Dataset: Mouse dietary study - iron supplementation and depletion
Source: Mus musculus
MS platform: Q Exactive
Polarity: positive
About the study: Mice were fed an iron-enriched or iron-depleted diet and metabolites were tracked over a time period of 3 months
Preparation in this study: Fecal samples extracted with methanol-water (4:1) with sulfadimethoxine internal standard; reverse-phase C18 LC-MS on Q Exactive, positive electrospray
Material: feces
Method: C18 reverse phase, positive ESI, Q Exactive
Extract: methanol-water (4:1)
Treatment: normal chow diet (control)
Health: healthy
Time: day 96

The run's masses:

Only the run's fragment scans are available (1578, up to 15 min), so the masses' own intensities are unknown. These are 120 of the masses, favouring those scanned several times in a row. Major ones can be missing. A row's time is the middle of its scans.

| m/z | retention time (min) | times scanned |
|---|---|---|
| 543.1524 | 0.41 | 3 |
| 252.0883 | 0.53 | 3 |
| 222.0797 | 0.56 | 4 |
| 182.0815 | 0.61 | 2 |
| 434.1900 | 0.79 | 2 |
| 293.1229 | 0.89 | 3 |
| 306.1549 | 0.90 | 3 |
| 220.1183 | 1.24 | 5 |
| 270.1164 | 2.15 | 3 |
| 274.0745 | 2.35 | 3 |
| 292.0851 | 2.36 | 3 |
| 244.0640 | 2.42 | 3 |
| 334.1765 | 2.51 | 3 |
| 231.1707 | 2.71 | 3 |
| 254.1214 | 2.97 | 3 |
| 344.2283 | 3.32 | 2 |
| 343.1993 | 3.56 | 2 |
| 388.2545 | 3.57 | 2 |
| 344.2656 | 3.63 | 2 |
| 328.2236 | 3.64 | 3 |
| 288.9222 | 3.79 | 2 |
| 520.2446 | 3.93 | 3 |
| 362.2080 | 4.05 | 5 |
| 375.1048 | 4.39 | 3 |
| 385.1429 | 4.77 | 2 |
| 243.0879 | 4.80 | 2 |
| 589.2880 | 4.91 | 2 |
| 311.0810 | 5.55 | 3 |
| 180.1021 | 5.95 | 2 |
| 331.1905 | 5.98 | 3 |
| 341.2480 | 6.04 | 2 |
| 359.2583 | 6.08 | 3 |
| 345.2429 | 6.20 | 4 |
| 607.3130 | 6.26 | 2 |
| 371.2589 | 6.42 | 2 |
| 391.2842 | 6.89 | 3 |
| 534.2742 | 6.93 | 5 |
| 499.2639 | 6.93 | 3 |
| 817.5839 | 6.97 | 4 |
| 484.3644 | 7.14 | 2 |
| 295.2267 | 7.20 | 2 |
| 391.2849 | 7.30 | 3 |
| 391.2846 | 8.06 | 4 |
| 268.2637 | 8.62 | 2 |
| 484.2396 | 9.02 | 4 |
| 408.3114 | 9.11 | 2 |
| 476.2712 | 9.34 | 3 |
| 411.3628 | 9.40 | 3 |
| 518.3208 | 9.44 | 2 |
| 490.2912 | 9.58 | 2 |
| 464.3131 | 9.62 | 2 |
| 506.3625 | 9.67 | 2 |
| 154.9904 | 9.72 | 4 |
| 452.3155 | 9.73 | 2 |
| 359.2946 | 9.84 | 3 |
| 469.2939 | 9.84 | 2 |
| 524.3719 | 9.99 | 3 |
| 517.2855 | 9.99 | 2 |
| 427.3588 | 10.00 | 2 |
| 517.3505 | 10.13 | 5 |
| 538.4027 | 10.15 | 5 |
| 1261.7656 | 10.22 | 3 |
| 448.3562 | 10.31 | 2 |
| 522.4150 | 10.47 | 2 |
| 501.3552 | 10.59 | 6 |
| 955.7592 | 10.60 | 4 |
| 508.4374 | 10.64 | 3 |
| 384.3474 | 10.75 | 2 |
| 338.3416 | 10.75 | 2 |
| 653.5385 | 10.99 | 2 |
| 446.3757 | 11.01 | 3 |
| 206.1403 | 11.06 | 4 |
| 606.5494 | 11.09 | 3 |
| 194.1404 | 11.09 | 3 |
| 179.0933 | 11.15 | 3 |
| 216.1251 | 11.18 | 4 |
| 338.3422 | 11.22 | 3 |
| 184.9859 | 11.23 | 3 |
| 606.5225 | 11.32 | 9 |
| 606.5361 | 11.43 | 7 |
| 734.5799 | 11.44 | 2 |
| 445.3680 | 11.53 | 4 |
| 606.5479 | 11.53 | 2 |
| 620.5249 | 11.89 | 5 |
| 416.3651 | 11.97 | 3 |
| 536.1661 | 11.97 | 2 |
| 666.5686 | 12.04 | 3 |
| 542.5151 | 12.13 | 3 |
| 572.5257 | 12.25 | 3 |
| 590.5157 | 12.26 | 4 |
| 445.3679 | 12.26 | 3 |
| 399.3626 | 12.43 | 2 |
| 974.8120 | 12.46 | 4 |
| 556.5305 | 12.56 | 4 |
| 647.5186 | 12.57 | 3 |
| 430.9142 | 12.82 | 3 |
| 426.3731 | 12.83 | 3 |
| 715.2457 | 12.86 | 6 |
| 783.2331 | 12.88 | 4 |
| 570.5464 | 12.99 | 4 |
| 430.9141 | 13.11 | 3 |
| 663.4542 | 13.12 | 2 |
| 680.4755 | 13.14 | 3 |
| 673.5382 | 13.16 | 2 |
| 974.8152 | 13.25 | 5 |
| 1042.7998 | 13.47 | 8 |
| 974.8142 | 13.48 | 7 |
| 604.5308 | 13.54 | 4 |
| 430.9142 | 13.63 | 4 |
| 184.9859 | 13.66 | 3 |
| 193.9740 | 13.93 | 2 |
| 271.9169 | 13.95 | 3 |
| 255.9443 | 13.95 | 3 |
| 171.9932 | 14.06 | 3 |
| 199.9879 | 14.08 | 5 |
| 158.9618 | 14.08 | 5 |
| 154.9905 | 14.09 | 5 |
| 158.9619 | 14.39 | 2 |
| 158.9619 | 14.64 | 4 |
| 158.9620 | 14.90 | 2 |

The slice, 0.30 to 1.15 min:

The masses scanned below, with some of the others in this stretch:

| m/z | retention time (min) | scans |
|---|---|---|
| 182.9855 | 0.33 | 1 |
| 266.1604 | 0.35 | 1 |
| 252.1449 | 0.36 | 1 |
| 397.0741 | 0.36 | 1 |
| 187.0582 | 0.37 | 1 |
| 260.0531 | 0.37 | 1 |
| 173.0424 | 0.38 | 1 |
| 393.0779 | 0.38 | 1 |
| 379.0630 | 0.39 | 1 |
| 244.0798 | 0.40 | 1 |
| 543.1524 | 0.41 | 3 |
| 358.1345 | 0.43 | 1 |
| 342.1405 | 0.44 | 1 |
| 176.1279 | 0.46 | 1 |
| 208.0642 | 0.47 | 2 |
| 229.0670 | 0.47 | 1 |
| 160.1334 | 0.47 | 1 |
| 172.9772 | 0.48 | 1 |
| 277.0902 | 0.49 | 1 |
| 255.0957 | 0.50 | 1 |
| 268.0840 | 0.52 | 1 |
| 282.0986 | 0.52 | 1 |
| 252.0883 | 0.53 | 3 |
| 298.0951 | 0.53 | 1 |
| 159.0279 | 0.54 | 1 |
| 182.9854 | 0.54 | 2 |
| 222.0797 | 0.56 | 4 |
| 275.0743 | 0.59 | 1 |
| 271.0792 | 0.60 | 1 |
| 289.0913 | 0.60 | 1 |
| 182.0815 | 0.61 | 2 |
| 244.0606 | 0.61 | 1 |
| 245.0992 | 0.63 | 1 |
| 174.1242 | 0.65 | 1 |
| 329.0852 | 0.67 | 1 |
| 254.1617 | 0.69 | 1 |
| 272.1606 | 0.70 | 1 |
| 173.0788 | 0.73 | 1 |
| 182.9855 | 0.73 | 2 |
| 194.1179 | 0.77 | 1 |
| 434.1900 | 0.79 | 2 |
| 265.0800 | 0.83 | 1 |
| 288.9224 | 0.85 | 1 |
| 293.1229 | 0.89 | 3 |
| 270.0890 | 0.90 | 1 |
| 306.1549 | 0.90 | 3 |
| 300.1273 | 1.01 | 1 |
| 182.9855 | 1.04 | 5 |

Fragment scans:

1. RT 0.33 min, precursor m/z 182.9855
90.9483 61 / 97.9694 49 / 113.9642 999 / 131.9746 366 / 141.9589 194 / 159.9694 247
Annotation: Likely inorganic or metal-containing ion.

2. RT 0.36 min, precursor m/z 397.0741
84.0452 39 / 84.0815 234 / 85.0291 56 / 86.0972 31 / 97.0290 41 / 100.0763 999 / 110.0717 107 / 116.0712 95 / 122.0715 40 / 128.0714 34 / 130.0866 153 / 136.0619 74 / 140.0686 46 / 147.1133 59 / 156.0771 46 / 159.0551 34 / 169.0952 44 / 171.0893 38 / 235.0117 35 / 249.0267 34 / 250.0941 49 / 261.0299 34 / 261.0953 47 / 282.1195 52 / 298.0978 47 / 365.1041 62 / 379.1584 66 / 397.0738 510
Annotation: Small ions: 147.1133 C6H15N2O2+, 136.0619 C5H6N5+, 130.0866 C6H12NO2+, 116.0712 C5H10NO2+, 110.0717 C5H8N3+, 100.0763 C5H10NO+, 85.0291 C4H5O2+, 84.0815 C5H10N+.

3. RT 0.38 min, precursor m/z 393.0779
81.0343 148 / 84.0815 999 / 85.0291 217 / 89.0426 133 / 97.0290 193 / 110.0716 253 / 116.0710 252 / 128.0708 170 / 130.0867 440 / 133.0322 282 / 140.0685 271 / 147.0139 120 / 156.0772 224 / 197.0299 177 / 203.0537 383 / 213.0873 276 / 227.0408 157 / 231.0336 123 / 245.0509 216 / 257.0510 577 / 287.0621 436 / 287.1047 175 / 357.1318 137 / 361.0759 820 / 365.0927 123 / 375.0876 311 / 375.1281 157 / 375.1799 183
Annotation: Small ions: 156.0772 C6H10N3O2+, 130.0867 C6H12NO2+, 128.0708 C6H10NO2+, 116.0710 C5H10NO2+, 110.0716 C5H8N3+, 97.0290 C5H5O2+, 85.0291 C4H5O2+, 84.0815 C5H10N+, 81.0343 C5H5O+.

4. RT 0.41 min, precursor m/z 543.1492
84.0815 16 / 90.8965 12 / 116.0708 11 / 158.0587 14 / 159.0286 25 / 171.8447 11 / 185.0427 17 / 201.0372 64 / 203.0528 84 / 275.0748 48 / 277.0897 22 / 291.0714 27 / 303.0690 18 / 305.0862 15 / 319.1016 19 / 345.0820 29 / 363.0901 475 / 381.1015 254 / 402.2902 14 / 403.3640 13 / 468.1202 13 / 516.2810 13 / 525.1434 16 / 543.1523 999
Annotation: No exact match. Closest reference: Geniposidic acid, O=C(O)C1=COC(OC2OC(CO)C(O)C(O)C2O)C2C(CO)=CCC12 ([M+Na]+ 397.1105), shifted by +146.0368 (+C9H6O2). That gives C25H28O12 ([M+Na]+). The scaffold is a hypothesis.
Peaks:
543.1523 C25H28NaO12+ (precursor)
363.0901 C12H20NaO11+
319.1016 C11H20NaO9+
203.0528 C6H12NaO6+
185.0427 C6H10NaO5+

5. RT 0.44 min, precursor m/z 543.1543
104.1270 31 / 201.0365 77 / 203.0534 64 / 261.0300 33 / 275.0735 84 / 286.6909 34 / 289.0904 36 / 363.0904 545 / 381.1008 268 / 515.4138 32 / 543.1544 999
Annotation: Best ion formula, uncertain: C18H32NaO17+.
Peaks:
543.1544 C18H32NaO17+ (precursor)
381.1008 C12H22NaO12+
363.0904 C12H20NaO11+
289.0904 C10H18NaO8+
203.0534 C6H12NaO6+

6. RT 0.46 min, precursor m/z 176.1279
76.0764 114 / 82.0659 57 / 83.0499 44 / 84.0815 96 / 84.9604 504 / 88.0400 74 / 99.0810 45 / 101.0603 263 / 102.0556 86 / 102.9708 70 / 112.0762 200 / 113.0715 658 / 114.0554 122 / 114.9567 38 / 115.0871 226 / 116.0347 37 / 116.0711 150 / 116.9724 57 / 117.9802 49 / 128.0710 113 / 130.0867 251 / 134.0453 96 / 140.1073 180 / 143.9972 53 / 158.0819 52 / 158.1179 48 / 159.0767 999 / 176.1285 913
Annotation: C8H18NO3+; most likely C8H17NO3 as [M+H]+. No structure assigned. Much of the strong signal is not assigned to this ion.

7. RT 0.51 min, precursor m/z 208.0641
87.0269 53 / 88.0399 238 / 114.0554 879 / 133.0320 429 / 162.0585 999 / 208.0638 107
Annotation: [M+H]+ of C7H13NO4S, probably 2-(carboxymethylamino)-4-methylsulfanylbutanoic acid, CSCCC(NCC(=O)O)C(=O)O. Class: Carboxylic acids and derivatives.
Chance of each structure for C7H13NO4S [M+H]+:
74% 2-(carboxymethylamino)-4-methylsulfanylbutanoic acid, CSCCC(NCC(=O)O)C(=O)O
26% none of these
Peaks:
208.0638 C7H14NO4S+ (precursor)
162.0585 C6H12NO2S+ loss of CH2O2
133.0320 C5H9O2S+ from *C(CCSC)C(=O)O
114.0554 C5H8NO2+ loss of C2H6O2S
88.0399 C3H6NO2+
87.0269 C4H7S+

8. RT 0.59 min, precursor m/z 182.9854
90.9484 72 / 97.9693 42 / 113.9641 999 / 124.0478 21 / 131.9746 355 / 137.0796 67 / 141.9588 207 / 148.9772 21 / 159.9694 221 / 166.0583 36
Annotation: Likely inorganic or metal-containing ion.

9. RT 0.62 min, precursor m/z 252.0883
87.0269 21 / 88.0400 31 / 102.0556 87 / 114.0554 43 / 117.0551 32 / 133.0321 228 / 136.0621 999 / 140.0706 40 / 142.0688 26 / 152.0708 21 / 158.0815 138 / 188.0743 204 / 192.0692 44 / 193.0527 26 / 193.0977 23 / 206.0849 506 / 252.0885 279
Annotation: Small ions: 158.0815 C7H12NO3+, 102.0556 C4H8NO2+.

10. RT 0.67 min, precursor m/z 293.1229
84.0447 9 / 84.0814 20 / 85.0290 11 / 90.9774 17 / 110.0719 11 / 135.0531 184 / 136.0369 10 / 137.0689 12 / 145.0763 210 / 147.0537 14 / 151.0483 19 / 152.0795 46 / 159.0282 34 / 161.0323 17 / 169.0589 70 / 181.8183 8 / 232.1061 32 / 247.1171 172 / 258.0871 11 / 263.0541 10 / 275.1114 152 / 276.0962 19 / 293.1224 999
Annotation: C11H18N4NaO4+; most likely C11H18N4O4 as [M+Na]+. No structure assigned. Class: Carboxylic acids and derivatives. A better scan would help confirm this.
Peaks:
293.1224 C11H18N4NaO4+ (precursor)
276.0962 C11H15N3NaO4+ loss of NH3
275.1114 C11H16N4NaO3+ loss of H2O
247.1171 C10H16N4NaO2+ loss of CH2O2
232.1061 C10H15N3NaO2+ loss of CH3NO2
169.0589 C5H10N2NaO3+
161.0323 C6H6N2NaO2+
159.0282 C5H4N4NaO+
152.0795 C5H11N3NaO+
151.0483 C5H8N2NaO2+
147.0537 C6H8N2NaO+
145.0763 C9H9N2+
137.0689 C5H10N2NaO+
136.0369 C5H7NNaO2+
135.0531 C5H8N2NaO+
110.0719 C5H8N3+
85.0290 C4H5O2+
84.0814 C5H10N+
84.0447 C4H6NO+

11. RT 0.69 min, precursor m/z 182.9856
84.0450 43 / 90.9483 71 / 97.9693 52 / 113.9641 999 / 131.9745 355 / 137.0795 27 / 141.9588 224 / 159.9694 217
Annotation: Likely inorganic or metal-containing ion.

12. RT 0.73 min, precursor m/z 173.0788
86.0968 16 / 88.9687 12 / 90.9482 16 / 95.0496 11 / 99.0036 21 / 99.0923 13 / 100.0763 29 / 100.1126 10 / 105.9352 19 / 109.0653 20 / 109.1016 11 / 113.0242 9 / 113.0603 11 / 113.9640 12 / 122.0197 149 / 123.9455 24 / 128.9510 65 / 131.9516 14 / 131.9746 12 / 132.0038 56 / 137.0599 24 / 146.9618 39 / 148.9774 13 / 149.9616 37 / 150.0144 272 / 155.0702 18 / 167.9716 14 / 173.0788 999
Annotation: Best ion formula, uncertain: C6H14NaO4+. This spectrum alone may not be enough to confirm it.

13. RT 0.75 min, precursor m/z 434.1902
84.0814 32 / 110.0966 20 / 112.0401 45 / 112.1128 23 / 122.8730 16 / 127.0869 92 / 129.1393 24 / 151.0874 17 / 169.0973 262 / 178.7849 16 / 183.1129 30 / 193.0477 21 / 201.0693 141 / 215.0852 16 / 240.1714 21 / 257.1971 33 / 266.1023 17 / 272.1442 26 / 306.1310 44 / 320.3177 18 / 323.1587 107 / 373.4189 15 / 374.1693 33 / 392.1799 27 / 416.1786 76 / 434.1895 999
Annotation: C17H32N5O4S2+; most likely C17H31N5O4S2 as [M+H]+. No structure assigned. Class: Carboxylic acids and derivatives.
Peaks:
434.1895 C17H32N5O4S2+ (precursor)
416.1786 C17H30N5O3S2+ loss of H2O
392.1799 C15H30N5O3S2+ loss of C2H2O
374.1693 C15H28N5O2S2+ loss of C2H4O2
323.1587 C12H27N4O2S2+
306.1310 C12H24N3O2S2+
272.1442 C12H22N3O2S+
257.1971 C12H25N4O2+
240.1714 C12H22N3O2+
215.0852 C9H15N2O2S+
201.0693 C8H13N2O2S+
193.0477 C6H13N2OS2+
183.1129 C9H15N2O2+
169.0973 C8H13N2O2+
151.0874 C8H11N2O+
129.1393 C7H17N2+
127.0869 C6H11N2O+
112.1128 C7H14N+
112.0401 C5H6NO2+
110.0966 C7H12N+
84.0814 C5H10N+

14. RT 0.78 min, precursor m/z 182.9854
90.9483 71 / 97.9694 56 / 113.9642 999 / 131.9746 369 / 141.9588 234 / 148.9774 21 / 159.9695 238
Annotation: Likely inorganic or metal-containing ion.

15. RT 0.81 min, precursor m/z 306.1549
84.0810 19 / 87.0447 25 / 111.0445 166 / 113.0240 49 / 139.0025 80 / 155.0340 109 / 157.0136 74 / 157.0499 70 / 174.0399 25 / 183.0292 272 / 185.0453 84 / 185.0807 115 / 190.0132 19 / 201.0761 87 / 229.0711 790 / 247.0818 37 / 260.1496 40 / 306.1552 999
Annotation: Best ion formula, uncertain: C13H24NO7+.
Peaks:
306.1552 C13H24NO7+ (precursor)
260.1496 C12H22NO5+ loss of CH2O2
247.0818 C10H15O7+ loss of C3H9N
229.0711 C10H13O6+
201.0761 C9H13O5+
185.0807 C9H13O4+
157.0499 C7H9O4+
157.0136 C6H5O5+
155.0340 C7H7O4+
113.0240 C5H5O3+
111.0445 C6H7O2+

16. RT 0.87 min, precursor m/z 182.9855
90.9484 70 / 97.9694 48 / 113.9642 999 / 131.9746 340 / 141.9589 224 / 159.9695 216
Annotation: Likely inorganic or metal-containing ion.

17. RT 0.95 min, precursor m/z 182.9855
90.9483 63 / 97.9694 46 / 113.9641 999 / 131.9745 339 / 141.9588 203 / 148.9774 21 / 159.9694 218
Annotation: Likely inorganic or metal-containing ion.

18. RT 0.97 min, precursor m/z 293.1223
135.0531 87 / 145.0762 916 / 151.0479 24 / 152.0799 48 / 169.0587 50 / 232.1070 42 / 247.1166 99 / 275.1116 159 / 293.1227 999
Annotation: C11H18N4NaO4+; most likely C11H18N4O4 as [M+Na]+. No structure assigned. Class: Carboxylic acids and derivatives. A better scan would help confirm this.
Peaks:
293.1227 C11H18N4NaO4+ (precursor)
275.1116 C11H16N4NaO3+ loss of H2O
247.1166 C10H16N4NaO2+ loss of CH2O2
232.1070 C10H15N3NaO2+ loss of CH3NO2
169.0587 C5H10N2NaO3+
152.0799 C5H11N3NaO+
145.0762 C9H9N2+
135.0531 C5H8N2NaO+

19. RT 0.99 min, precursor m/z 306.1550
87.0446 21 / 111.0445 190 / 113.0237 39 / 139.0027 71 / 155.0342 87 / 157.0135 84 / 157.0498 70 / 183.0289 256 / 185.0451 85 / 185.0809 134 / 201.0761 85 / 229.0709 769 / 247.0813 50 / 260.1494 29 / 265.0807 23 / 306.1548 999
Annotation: Best ion formula, uncertain: C13H24NO7+.
Peaks:
306.1548 C13H24NO7+ (precursor)
247.0813 C10H15O7+ loss of C3H9N
229.0709 C10H13O6+
201.0761 C9H13O5+
185.0809 C9H13O4+
157.0498 C7H9O4+
157.0135 C6H5O5+
155.0342 C7H7O4+
113.0237 C5H5O3+
111.0445 C6H7O2+

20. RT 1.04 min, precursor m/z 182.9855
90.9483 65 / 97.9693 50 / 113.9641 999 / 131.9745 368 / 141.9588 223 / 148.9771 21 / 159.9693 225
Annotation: Likely inorganic or metal-containing ion.

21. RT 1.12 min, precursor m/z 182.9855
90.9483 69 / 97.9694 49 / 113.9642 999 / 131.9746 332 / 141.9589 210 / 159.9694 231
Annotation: Likely inorganic or metal-containing ion.

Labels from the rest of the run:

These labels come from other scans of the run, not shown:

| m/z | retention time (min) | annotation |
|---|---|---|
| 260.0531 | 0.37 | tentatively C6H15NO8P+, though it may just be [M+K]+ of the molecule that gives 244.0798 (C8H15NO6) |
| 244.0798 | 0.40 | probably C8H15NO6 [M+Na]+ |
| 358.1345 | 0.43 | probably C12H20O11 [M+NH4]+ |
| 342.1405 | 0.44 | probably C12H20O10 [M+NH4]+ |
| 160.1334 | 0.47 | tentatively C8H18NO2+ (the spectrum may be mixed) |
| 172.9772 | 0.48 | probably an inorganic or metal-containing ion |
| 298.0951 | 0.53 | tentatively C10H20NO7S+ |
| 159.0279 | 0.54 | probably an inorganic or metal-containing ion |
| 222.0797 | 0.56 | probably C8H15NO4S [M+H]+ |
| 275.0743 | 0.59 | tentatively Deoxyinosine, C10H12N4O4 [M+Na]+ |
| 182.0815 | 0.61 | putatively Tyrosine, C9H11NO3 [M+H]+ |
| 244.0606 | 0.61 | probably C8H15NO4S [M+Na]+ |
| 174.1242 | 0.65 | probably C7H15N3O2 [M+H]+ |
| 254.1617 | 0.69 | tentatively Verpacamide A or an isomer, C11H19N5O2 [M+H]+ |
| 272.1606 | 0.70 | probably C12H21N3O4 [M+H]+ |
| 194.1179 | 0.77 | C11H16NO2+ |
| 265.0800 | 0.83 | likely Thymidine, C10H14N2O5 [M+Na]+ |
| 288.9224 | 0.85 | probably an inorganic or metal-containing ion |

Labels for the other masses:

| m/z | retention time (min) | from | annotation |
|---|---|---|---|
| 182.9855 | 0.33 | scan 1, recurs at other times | probably an inorganic or metal-containing ion (perhaps background, or a peak's tail) |
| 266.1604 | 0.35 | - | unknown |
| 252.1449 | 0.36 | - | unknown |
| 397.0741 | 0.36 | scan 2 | unknown |
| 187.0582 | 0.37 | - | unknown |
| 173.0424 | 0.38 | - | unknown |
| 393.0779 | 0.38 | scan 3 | unknown |
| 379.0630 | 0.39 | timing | probably [M+K]+ of the molecule that gives 358.1345 (C12H20O11) |
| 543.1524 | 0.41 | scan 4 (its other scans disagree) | probably C25H28O12 [M+Na]+ |
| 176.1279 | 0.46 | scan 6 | probably C8H17NO3 [M+H]+ (the spectrum may be mixed) |
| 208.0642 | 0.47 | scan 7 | likely 2-(carboxymethylamino)-4-methylsulfanylbutanoic acid, C7H13NO4S [M+H]+ |
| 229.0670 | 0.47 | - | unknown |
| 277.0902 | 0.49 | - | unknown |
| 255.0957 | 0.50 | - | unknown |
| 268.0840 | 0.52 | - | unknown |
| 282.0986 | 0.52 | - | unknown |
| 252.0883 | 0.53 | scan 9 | unknown |
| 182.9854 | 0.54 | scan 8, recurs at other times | probably an inorganic or metal-containing ion (perhaps background, or a peak's tail) |
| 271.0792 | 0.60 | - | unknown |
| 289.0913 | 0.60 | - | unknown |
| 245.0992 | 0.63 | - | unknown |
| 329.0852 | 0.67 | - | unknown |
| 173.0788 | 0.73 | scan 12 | tentatively C6H14NaO4+ |
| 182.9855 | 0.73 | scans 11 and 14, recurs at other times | probably an inorganic or metal-containing ion (perhaps background, or a peak's tail) |
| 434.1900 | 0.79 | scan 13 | probably C17H31N5O4S2 [M+H]+ |
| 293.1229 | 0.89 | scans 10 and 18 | probably C11H18N4O4 [M+Na]+ |
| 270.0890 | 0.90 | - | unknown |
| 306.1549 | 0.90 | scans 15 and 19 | tentatively C13H24NO7+ |
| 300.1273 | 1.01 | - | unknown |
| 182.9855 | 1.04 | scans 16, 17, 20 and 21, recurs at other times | probably an inorganic or metal-containing ion (perhaps background, or a peak's tail) |

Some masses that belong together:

- At 0.43 min, 2 masses probably come from one molecule, C12H20O11: 358.1345 [M+NH4]+ and 379.0630 [M+K]+.